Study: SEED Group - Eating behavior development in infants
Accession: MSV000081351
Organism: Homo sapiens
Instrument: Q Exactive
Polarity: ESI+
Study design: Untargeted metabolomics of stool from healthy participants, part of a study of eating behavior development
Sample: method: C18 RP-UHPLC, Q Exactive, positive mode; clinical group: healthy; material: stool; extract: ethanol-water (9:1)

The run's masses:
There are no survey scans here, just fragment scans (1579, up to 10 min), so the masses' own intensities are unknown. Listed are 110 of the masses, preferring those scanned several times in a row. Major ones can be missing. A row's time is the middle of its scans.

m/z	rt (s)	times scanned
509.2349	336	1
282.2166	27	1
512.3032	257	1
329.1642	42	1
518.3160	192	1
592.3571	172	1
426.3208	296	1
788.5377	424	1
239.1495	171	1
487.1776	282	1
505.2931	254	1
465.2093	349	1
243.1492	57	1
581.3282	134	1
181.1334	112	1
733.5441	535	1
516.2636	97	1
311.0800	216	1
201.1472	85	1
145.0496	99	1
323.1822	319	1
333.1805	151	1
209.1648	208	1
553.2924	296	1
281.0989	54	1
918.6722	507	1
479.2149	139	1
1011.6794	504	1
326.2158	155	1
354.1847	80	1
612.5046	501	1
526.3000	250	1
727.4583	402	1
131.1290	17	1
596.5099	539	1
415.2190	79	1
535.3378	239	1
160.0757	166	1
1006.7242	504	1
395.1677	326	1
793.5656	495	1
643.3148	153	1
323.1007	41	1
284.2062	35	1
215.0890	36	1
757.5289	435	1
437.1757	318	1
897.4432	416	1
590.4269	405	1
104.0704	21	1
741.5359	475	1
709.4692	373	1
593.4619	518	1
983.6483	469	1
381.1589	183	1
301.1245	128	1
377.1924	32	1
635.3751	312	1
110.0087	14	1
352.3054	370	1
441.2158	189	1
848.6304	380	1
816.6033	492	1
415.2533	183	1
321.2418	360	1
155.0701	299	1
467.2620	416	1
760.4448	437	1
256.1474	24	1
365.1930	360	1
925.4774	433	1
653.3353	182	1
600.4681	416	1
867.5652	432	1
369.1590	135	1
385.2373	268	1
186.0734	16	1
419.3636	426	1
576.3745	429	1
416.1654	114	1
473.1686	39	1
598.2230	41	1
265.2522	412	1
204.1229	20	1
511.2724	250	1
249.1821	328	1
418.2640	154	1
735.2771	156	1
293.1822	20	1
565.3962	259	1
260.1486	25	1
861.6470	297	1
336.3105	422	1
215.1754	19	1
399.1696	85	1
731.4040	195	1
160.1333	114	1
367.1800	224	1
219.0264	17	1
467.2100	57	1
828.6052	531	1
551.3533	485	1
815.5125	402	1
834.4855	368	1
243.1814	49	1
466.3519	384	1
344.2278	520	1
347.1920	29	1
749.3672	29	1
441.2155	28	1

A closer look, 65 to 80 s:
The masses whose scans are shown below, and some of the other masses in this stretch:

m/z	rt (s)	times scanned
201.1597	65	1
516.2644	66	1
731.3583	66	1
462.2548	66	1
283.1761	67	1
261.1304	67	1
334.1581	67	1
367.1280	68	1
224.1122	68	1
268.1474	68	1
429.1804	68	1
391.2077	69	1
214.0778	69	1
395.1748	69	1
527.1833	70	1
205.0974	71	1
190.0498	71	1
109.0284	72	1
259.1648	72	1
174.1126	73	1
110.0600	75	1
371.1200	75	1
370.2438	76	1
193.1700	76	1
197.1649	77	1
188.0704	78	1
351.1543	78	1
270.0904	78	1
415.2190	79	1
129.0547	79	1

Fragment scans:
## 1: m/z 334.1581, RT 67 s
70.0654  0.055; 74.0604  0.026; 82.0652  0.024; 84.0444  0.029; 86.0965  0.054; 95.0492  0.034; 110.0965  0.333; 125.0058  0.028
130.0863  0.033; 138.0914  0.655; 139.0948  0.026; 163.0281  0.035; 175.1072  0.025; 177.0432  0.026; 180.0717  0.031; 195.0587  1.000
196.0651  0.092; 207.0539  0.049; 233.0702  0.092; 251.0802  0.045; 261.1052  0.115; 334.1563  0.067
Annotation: Candidate ion formulas, none certain: C17H24N3O2S+, score 0.56. The first would be C17H23N3O2S as [M+H]+. Under C17H24N3O2S+: fragments: 261.1052 C14H17N2OS+, 195.0587 C9H11N2OS+, 138.0914 C8H12NO+, 110.0965 C7H12N+, 86.0965 C5H12N+, 70.0654 C4H8N+. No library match.

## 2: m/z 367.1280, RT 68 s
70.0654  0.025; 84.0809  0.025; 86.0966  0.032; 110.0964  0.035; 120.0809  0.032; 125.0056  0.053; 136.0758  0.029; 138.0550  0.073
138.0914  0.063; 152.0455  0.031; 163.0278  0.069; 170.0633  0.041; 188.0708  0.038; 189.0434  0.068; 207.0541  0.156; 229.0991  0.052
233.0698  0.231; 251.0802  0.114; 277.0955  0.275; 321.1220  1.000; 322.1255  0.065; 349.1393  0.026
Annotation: Losses from the precursor: CH2O2 to 321.1220. Candidate ion formulas, none certain: C12H23N4O7S+, score 0.51. The first would be C12H22N4O7S as [M+H]+. Under C12H23N4O7S+: assigned ions: 321.1220 C11H21N4O5S+, 277.0955 C9H17N4O4S+, 251.0802 C7H15N4O4S+, 233.0698 C7H13N4O3S+, 207.0541 C5H11N4O3S+, 189.0434 C5H9N4O2S+, 170.0633 C8H12NOS+, 138.0914 C8H12NO+, 138.0550 C7H8NO2+, 125.0056 C6H5OS+. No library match.

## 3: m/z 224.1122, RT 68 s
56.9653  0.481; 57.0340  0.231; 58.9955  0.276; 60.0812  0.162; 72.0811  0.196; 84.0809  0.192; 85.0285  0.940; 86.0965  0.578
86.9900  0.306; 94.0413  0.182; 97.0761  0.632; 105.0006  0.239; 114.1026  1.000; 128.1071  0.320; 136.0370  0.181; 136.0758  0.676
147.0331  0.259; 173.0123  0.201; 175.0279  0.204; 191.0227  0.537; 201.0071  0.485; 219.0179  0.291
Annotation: Ion formula probably C8H18NO6+. Another ion of the same compound would help confirm this.

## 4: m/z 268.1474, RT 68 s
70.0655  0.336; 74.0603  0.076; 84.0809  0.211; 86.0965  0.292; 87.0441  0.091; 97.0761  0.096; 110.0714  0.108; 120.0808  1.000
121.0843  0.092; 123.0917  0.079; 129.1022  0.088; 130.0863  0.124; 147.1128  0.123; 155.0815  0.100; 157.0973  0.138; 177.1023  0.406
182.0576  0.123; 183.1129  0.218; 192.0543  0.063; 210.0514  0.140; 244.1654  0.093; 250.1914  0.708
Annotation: Small ions: 129.1022 C6H13N2O+, 123.0917 C7H11N2+, 120.0808 C8H10N+, 110.0714 C5H8N3+, 97.0761 C5H9N2+, 86.0965 C5H12N+, 84.0809 C5H10N+, 74.0603 C3H8NO+, 70.0655 C4H8N+. Commonly read as 120.0808 (phenylalanine immonium), 86.0965 (leucine or isoleucine immonium), 84.0809 (lysine or pipecolate immonium), though other structures fit. No formula scored well. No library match.

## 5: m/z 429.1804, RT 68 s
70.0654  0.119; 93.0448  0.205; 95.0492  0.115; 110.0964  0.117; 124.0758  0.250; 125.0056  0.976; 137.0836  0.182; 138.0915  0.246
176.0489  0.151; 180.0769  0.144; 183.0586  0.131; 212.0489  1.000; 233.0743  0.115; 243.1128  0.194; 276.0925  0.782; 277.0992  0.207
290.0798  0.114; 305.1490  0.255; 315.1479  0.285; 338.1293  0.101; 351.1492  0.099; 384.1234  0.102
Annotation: Losses from the precursor: C2H7N to 384.1234. Small ions: 138.0915 C8H12NO+, 124.0758 C7H10NO+, 110.0964 C7H12N+, 95.0492 C6H7O+, 93.0448 C5H5N2+, 70.0654 C4H8N+. Candidate ion formulas, none certain: C18H29N4O6S+, score 0.11. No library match.

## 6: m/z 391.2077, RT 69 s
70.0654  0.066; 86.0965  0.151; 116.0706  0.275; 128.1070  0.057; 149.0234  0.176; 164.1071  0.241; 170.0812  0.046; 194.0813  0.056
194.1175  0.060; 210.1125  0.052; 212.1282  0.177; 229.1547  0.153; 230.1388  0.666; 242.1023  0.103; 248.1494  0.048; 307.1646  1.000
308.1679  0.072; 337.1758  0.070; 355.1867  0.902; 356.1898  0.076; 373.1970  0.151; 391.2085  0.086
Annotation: Ion C17H31N2O8+, likely [M+H]+ of C17H30N2O8; structure open. (p = 0.98). Class: Carboxylic acids and derivatives.
Fragment ions: 70.0654 = C4H8N+ | 86.0965 = C5H12N+ | 116.0706 = C5H10NO2+ | 128.1070 = C7H14NO+ | 149.0234 = C8H5O3+ | 164.1071 = C10H14NO+ | 170.0812 = C8H12NO3+ | 194.0813 = C10H12NO3+ | 194.1175 = C11H16NO2+ loss of C6H15NO6 | 210.1125 = C11H16NO3+ loss of C6H15NO5 | 212.1282 = C11H18NO3+ loss of C6H13NO5 | 229.1547 = C11H21N2O3+ loss of C6H10O5 | 230.1388 = C11H20NO4+ loss of C6H11NO4 | 242.1023 = C11H16NO5+ loss of C6H15NO3 | 248.1494 = C11H22NO5+ loss of C6H9NO3 | 307.1646 = C16H23N2O4+ | 337.1758 = C17H25N2O5+ loss of 3 H2O | 355.1867 = C17H27N2O6+ loss of 2 H2O | 373.1970 = C17H29N2O7+ loss of H2O | 391.2085 = precursor
Possible structures for C17H30N2O8 [M+H]+ (probability): CC(C)CC(NCC(=O)C(O)C(O)C(O)CO)C(=O)N1CCCC1C(=O)O (in silico): 0.15 | something else: 0.85

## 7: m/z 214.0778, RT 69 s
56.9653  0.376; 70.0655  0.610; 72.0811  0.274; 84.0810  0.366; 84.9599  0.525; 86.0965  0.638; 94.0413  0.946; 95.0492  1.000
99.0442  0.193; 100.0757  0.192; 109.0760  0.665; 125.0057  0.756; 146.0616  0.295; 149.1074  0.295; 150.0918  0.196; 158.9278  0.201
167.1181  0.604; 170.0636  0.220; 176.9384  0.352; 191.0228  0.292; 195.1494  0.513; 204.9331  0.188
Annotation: Small ions: 150.0918 C9H12NO+, 149.1074 C9H13N2+. No formula scored well. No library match.

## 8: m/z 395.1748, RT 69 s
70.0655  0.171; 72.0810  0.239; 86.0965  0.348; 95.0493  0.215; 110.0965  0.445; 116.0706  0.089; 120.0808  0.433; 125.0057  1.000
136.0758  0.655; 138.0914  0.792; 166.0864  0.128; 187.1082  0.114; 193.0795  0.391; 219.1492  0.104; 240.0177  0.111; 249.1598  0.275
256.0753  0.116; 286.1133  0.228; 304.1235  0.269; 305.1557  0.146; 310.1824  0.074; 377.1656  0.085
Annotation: Small ions: 138.0914 C8H12NO+, 136.0758 C8H10NO+, 120.0808 C8H10N+, 116.0706 C5H10NO2+, 110.0965 C7H12N+, 95.0493 C6H7O+, 86.0965 C5H12N+, 72.0810 C4H10N+, 70.0655 C4H8N+. Commonly read as 136.0758 (tyrosine immonium), 120.0808 (phenylalanine immonium), 86.0965 (leucine or isoleucine immonium), though other structures fit. Candidate ion formulas, none certain: C18H27N4O4S+, score 0.35. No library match.

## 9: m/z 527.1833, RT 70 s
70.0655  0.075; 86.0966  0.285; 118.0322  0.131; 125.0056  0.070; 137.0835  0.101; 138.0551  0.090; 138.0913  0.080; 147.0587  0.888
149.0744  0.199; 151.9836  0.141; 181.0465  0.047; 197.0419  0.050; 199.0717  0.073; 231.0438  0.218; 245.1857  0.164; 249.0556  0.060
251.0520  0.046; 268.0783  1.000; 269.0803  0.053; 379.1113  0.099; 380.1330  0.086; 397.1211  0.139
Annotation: Ion C19H35N4O9S2+, likely [M+H]+ of C19H34N4O9S2; structure open. (p = 0.90). Class: Carboxylic acids and derivatives.
Fragment ions: 70.0655 = C4H8N+ | 86.0966 = C5H12N+ | 118.0322 = C4H8NOS+ | 125.0056 = C6H5OS+ | 137.0835 = C8H11NO+• | 138.0551 = C7H8NO2+ | 138.0913 = C8H12NO+ | 147.0587 = C5H11N2OS+ | 149.0744 = C5H13N2OS+ | 151.9836 = C3H6NO2S2+ | 181.0465 = C5H13N2OS2+ | 199.0717 = C8H11N2O4+ | 245.1857 = C12H25N2O3+ | 249.0556 = C16H9O3+ | 379.1113 = C13H23N4O5S2+ loss of C6H12O4 | 397.1211 = C13H25N4O6S2+ loss of C6H10O3
Possible structures for C19H34N4O9S2 [M+H]+ (probability): CC(C)(CO)C(O)C(=O)NCCC(=O)NCCSSCC(NC(=O)CCC(N)C(=O)O)C(=O)O (in silico): 0.21 | something else: 0.79

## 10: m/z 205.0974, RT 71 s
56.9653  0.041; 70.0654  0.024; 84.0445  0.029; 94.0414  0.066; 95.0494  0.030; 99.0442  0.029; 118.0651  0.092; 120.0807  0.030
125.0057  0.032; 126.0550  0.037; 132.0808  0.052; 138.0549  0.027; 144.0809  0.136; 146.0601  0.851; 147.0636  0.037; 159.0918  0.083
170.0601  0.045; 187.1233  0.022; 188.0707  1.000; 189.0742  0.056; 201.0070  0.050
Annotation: Formula C11H12N2O2, ion [M+H]+. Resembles Tryptophan (NC(Cc1c[nH]c2ccccc12)C(=O)O) but not peak for peak; possibly an isomer. Alternative with the same formula: O=C(O)CNCc1c[nH]c2ccccc12. Compound class: Organoheterocyclic compounds > Indoles and derivatives.
Fragment ions: 118.0651 = C8H8N+ loss of C3H5NO2 | 132.0808 = C9H10N+ loss of C2H3NO2 | 144.0809 = C10H10N+ loss of CH3NO2 | 146.0601 = C9H8NO+ loss of C2H5NO | 159.0918 = C10H11N2+ loss of CH2O2 | 170.0601 = C11H8NO+ loss of H2O + NH3 | 188.0707 = C11H10NO2+ loss of NH3

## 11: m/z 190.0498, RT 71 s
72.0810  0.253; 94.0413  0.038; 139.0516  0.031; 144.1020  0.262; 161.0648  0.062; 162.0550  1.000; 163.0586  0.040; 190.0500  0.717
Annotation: Ion C10H8NO3+, likely [M+H]+ of C10H7NO3; structure open. (p = 0.96).
Fragment ions: 162.0550 = C9H8NO2+ loss of CO | 190.0500 = precursor

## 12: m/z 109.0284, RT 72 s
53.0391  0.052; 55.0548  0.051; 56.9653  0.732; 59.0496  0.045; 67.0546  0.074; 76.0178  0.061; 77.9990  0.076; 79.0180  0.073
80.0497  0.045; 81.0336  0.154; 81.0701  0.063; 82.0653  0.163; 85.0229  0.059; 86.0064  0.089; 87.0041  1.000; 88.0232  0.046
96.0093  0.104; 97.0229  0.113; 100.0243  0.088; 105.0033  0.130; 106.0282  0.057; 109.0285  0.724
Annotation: Ion formula C6H5O2+; adduct and structure open. May be an in-source fragment. Much of the strong signal is not assigned to this ion.

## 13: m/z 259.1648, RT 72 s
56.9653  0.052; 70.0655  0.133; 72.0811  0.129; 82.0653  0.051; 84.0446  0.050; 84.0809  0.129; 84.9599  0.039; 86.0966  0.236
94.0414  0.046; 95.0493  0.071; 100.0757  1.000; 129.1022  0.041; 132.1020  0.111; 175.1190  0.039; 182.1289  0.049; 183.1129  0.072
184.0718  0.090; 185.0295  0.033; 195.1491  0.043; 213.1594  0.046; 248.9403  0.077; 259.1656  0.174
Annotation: Ion C12H23N2O4+, likely [M+H]+ of C12H22N2O4; structure open. (p = 0.94). Class: Carboxylic acids and derivatives.
Fragment ions: 70.0655 = C4H8N+ loss of C8H15NO4 | 72.0811 = C4H10N+ loss of C8H13NO4 | 82.0653 = C5H8N+ loss of C7H15NO4 | 84.0446 = C4H6NO+ loss of C8H17NO3 | 84.0809 = C5H10N+ loss of C7H13NO4 | 86.0966 = C5H12N+ loss of C7H11NO4 | 95.0493 = C6H7O+ loss of C6H16N2O3 | 100.0757 = C5H10NO+ loss of C7H13NO3 | 129.1022 = C6H13N2O+ loss of C6H10O3 | 132.1020 = C6H14NO2+ loss of C6H9NO2 | 183.1129 = C9H15N2O2+ loss of C3H8O2 | 195.1491 = C11H19N2O+ loss of CH2O2 + H2O | 213.1594 = C11H21N2O2+ loss of CH2O2 | 259.1656 = precursor

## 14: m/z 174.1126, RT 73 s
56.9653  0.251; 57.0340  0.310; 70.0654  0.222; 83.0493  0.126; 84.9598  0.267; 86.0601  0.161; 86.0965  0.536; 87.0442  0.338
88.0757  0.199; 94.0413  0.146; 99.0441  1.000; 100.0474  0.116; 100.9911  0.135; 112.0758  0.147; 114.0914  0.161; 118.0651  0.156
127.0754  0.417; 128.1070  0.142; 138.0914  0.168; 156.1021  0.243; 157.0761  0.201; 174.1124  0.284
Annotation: Ion C8H16NO3+, likely [M+H]+ of C8H15NO3; structure open. (p = 0.82).
Fragment ions: 57.0340 = C3H5O+ loss of C5H11NO2 | 70.0654 = C4H8N+ loss of C4H8O3 | 83.0493 = C5H7O+ loss of C3H9NO2 | 86.0601 = C4H8NO+ loss of C4H8O2 | 86.0965 = C5H12N+ loss of C3H4O3 | 87.0442 = C4H7O2+ loss of C4H9NO | 88.0757 = C4H10NO+ loss of C4H6O2 | 94.0413 = C6H6O+• | 99.0441 = C5H7O2+ loss of C3H9NO | 112.0758 = C6H10NO+ loss of C2H6O2 | 114.0914 = C6H12NO+ loss of C2H4O2 | 127.0754 = C7H11O2+ loss of CH5NO | 128.1070 = C7H14NO+ loss of CH2O2 | 138.0914 = C8H12NO+ loss of 2 H2O | 156.1021 = C8H14NO2+ loss of H2O | 174.1124 = precursor

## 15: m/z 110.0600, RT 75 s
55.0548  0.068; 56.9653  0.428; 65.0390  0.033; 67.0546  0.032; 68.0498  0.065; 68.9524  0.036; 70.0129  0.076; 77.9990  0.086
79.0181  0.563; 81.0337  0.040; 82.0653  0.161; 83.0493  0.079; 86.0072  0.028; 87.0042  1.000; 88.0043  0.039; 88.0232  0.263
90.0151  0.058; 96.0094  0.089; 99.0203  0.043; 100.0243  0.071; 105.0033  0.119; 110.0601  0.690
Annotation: Ion formula probably C6H8NO+. A better scan would help confirm this. Much of the strong signal is not assigned to this ion.

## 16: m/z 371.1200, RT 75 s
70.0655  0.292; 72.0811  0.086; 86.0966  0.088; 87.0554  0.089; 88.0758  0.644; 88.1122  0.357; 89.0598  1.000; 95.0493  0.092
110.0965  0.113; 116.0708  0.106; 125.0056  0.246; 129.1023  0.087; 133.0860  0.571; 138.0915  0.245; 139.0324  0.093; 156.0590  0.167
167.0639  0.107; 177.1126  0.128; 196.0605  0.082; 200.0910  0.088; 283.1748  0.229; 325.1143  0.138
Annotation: Losses from the precursor: CH2O2 to 325.1143. Small ions: 138.0915 C8H12NO+, 129.1023 C6H13N2O+, 116.0708 C5H10NO2+, 110.0965 C7H12N+, 95.0493 C6H7O+, 89.0598 C4H9O2+, 88.1122 C5H14N+, 88.0758 C4H10NO+, 87.0554 C3H7N2O+, 86.0966 C5H12N+, 72.0811 C4H10N+, 70.0655 C4H8N+. Commonly read as 89.0598 (polyethylene glycol unit), 70.0655 (proline immonium), though other structures fit. Candidate ion formulas, none certain: C15H23N4O3S2+, score 0.47. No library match.

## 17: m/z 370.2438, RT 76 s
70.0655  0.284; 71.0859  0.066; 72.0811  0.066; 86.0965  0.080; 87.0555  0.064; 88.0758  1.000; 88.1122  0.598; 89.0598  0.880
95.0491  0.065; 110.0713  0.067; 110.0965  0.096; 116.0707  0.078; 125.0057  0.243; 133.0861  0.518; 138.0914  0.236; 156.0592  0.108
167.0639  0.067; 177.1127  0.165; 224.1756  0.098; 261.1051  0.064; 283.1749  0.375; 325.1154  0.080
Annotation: Ion formula probably C16H36NO8+. (p = 0.54).
Fragment ions: 70.0655 = C4H8N+ | 71.0859 = C5H11+ | 72.0811 = C4H10N+ | 86.0965 = C5H12N+ | 88.0758 = C4H10NO+ | 88.1122 = C5H14N+ | 89.0598 = C4H9O2+ | 95.0491 = C6H7O+ | 110.0965 = C7H12N+ | 116.0707 = C5H10NO2+ | 138.0914 = C8H12NO+ | 177.1127 = C8H17O4+ loss of C8H19NO4 | 283.1749 = C12H27O7+ loss of C4H9NO
Possible structures for C16H35NO8 [M+H]+ (probability): OCCNCCOCCOCCOCCOCCOCCOCCO: 0.20 | NCCOCCOCCOCCOCCOCCOCCOCCO: 0.18 | something else: 0.62

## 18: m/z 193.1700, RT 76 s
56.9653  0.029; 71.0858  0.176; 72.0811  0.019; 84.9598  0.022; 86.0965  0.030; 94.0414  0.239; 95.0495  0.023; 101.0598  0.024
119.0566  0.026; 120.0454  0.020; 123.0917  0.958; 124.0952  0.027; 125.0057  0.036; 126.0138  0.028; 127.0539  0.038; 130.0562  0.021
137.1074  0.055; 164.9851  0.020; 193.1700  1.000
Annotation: Ion formula C12H21N2+; adduct and structure open. A better scan would help confirm this. (p = 0.96).
Fragment ions: 71.0858 = C5H11+ loss of C7H10N2 | 123.0917 = C7H11N2+ loss of C5H10 | 137.1074 = C8H13N2+ loss of C4H8 | 193.1700 = precursor

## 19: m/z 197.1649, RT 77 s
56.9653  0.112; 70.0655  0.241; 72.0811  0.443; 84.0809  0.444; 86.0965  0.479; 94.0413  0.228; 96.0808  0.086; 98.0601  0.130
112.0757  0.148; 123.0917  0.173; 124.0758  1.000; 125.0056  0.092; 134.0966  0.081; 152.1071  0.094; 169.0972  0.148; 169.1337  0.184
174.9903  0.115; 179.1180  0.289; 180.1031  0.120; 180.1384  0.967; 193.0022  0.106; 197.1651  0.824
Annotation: Ion formula C11H21N2O+; adduct and structure open. (p = 0.95).
Fragment ions: 70.0655 = C4H8N+ loss of C7H13NO | 72.0811 = C4H10N+ loss of C7H11NO | 84.0809 = C5H10N+ loss of C6H11NO | 86.0965 = C5H12N+ loss of C6H9NO | 94.0413 = C6H6O+• | 96.0808 = C6H10N+ loss of C5H11NO | 98.0601 = C5H8NO+ loss of C6H13N | 112.0757 = C6H10NO+ loss of C5H11N | 123.0917 = C7H11N2+ loss of C4H10O | 124.0758 = C7H10NO+ loss of C4H11N | 134.0966 = C9H12N+ | 152.1071 = C9H14NO+ loss of C2H7N | 169.1337 = C9H17N2O+ loss of C2H4 | 180.1384 = C11H18NO+ loss of NH3 | 197.1651 = precursor

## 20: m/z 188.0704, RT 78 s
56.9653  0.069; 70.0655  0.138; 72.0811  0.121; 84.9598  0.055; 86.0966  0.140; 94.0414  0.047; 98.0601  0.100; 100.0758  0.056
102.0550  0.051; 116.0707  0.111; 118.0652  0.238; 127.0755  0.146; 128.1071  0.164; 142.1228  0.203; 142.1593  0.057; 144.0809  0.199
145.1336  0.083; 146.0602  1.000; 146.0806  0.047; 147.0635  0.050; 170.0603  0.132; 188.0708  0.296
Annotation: Ion formula C11H10NO2+; adduct and structure open. (p = 1.00).
Fragment ions: 118.0652 = C8H8N+ loss of C3H2O2 | 144.0809 = C10H10N+ loss of CO2 | 146.0602 = C9H8NO+ loss of C2H2O | 170.0603 = C11H8NO+ loss of H2O | 188.0708 = precursor

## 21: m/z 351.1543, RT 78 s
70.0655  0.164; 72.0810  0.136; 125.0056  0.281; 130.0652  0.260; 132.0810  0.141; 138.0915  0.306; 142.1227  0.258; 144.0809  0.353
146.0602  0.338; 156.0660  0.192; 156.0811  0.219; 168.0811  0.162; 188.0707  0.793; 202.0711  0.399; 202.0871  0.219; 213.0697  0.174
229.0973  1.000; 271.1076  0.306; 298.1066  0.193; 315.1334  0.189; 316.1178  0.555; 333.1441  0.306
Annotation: Ion C17H23N2O6+, likely [M+H]+ of C17H22N2O6; structure open. (p = 0.97).
Fragment ions: 70.0655 = C4H8N+ | 72.0810 = C4H10N+ | 130.0652 = C9H8N+ | 132.0810 = C9H10N+ | 138.0915 = C8H12NO+ | 142.1227 = C8H16NO+ | 144.0809 = C10H10N+ | 146.0602 = C9H8NO+ | 156.0660 = C7H10NO3+ loss of C10H13NO3 | 156.0811 = C11H10N+ loss of C6H13NO6 | 168.0811 = C12H10N+ loss of C5H13NO6 | 188.0707 = C11H10NO2+ loss of C6H13NO4 | 202.0711 = C8H12NO5+ loss of C9H11NO | 202.0871 = C12H12NO2+ loss of C5H11NO4 | 229.0973 = C13H13N2O2+ loss of C4H10O4 | 271.1076 = C15H15N2O3+ | 298.1066 = C17H16NO4+ loss of 2 H2O + NH3 | 315.1334 = C17H19N2O4+ loss of 2 H2O | 316.1178 = C17H18NO5+ loss of H2O + NH3 | 333.1441 = C17H21N2O5+ loss of H2O

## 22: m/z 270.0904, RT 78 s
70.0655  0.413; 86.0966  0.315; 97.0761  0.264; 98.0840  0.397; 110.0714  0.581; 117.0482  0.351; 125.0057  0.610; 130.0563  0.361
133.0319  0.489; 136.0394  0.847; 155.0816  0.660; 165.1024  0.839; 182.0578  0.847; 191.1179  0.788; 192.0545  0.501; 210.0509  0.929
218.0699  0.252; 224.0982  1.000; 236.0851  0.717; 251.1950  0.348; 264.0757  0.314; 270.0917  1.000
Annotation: Ion C11H16N3O3S+, likely [M+H]+ of C11H15N3O3S; structure open. A better scan would help confirm this. (p = 0.72).
Fragment ions: 70.0655 = C4H8N+ | 86.0966 = C5H12N+ loss of C6H4N2O3S | 97.0761 = C5H9N2+ loss of C6H7NO3S | 110.0714 = C5H8N3+ loss of C6H8O3S | 117.0482 = C4H9N2S+ loss of C7H7NO3 | 125.0057 = C6H5OS+ loss of C5H11N3O2 | 133.0319 = C5H9O2S+ loss of C6H7N3O | 136.0394 = C7H6NO2+ loss of C4H10N2OS | 155.0816 = C7H11N2O2+ loss of C4H5NOS | 165.1024 = C9H13N2O+ loss of C2H3NO2S | 191.1179 = C11H15N2O+ loss of HNO2S | 270.0917 = precursor

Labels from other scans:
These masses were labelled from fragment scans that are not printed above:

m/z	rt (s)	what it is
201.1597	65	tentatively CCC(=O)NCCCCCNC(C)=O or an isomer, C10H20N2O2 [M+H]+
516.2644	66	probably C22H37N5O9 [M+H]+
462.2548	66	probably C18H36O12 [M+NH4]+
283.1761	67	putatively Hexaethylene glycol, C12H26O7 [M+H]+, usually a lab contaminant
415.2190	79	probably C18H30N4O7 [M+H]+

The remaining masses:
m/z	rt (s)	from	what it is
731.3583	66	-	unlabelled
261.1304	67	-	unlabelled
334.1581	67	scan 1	unlabelled
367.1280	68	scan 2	unlabelled
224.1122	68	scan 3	tentatively C8H18NO6+
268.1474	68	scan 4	unlabelled
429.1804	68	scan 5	unlabelled
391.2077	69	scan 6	probably C17H30N2O8 [M+H]+
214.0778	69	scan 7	unlabelled
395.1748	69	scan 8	unlabelled
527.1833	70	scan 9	probably C19H34N4O9S2 [M+H]+
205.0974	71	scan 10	tentatively Tryptophan or an isomer, C11H12N2O2 [M+H]+
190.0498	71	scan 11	probably C10H7NO3 [M+H]+
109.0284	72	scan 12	probably C6H5O2+ (the spectrum may be mixed)
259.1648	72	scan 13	probably C12H22N2O4 [M+H]+
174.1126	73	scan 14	probably C8H15NO3 [M+H]+
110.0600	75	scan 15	tentatively C6H8NO+ (the spectrum may be mixed)
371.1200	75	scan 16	unlabelled
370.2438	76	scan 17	tentatively C16H36NO8+
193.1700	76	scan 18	probably C12H21N2+
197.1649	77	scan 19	C11H21N2O+
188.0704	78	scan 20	C11H10NO2+
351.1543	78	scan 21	probably C17H22N2O6 [M+H]+
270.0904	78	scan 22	probably C11H15N3O3S [M+H]+
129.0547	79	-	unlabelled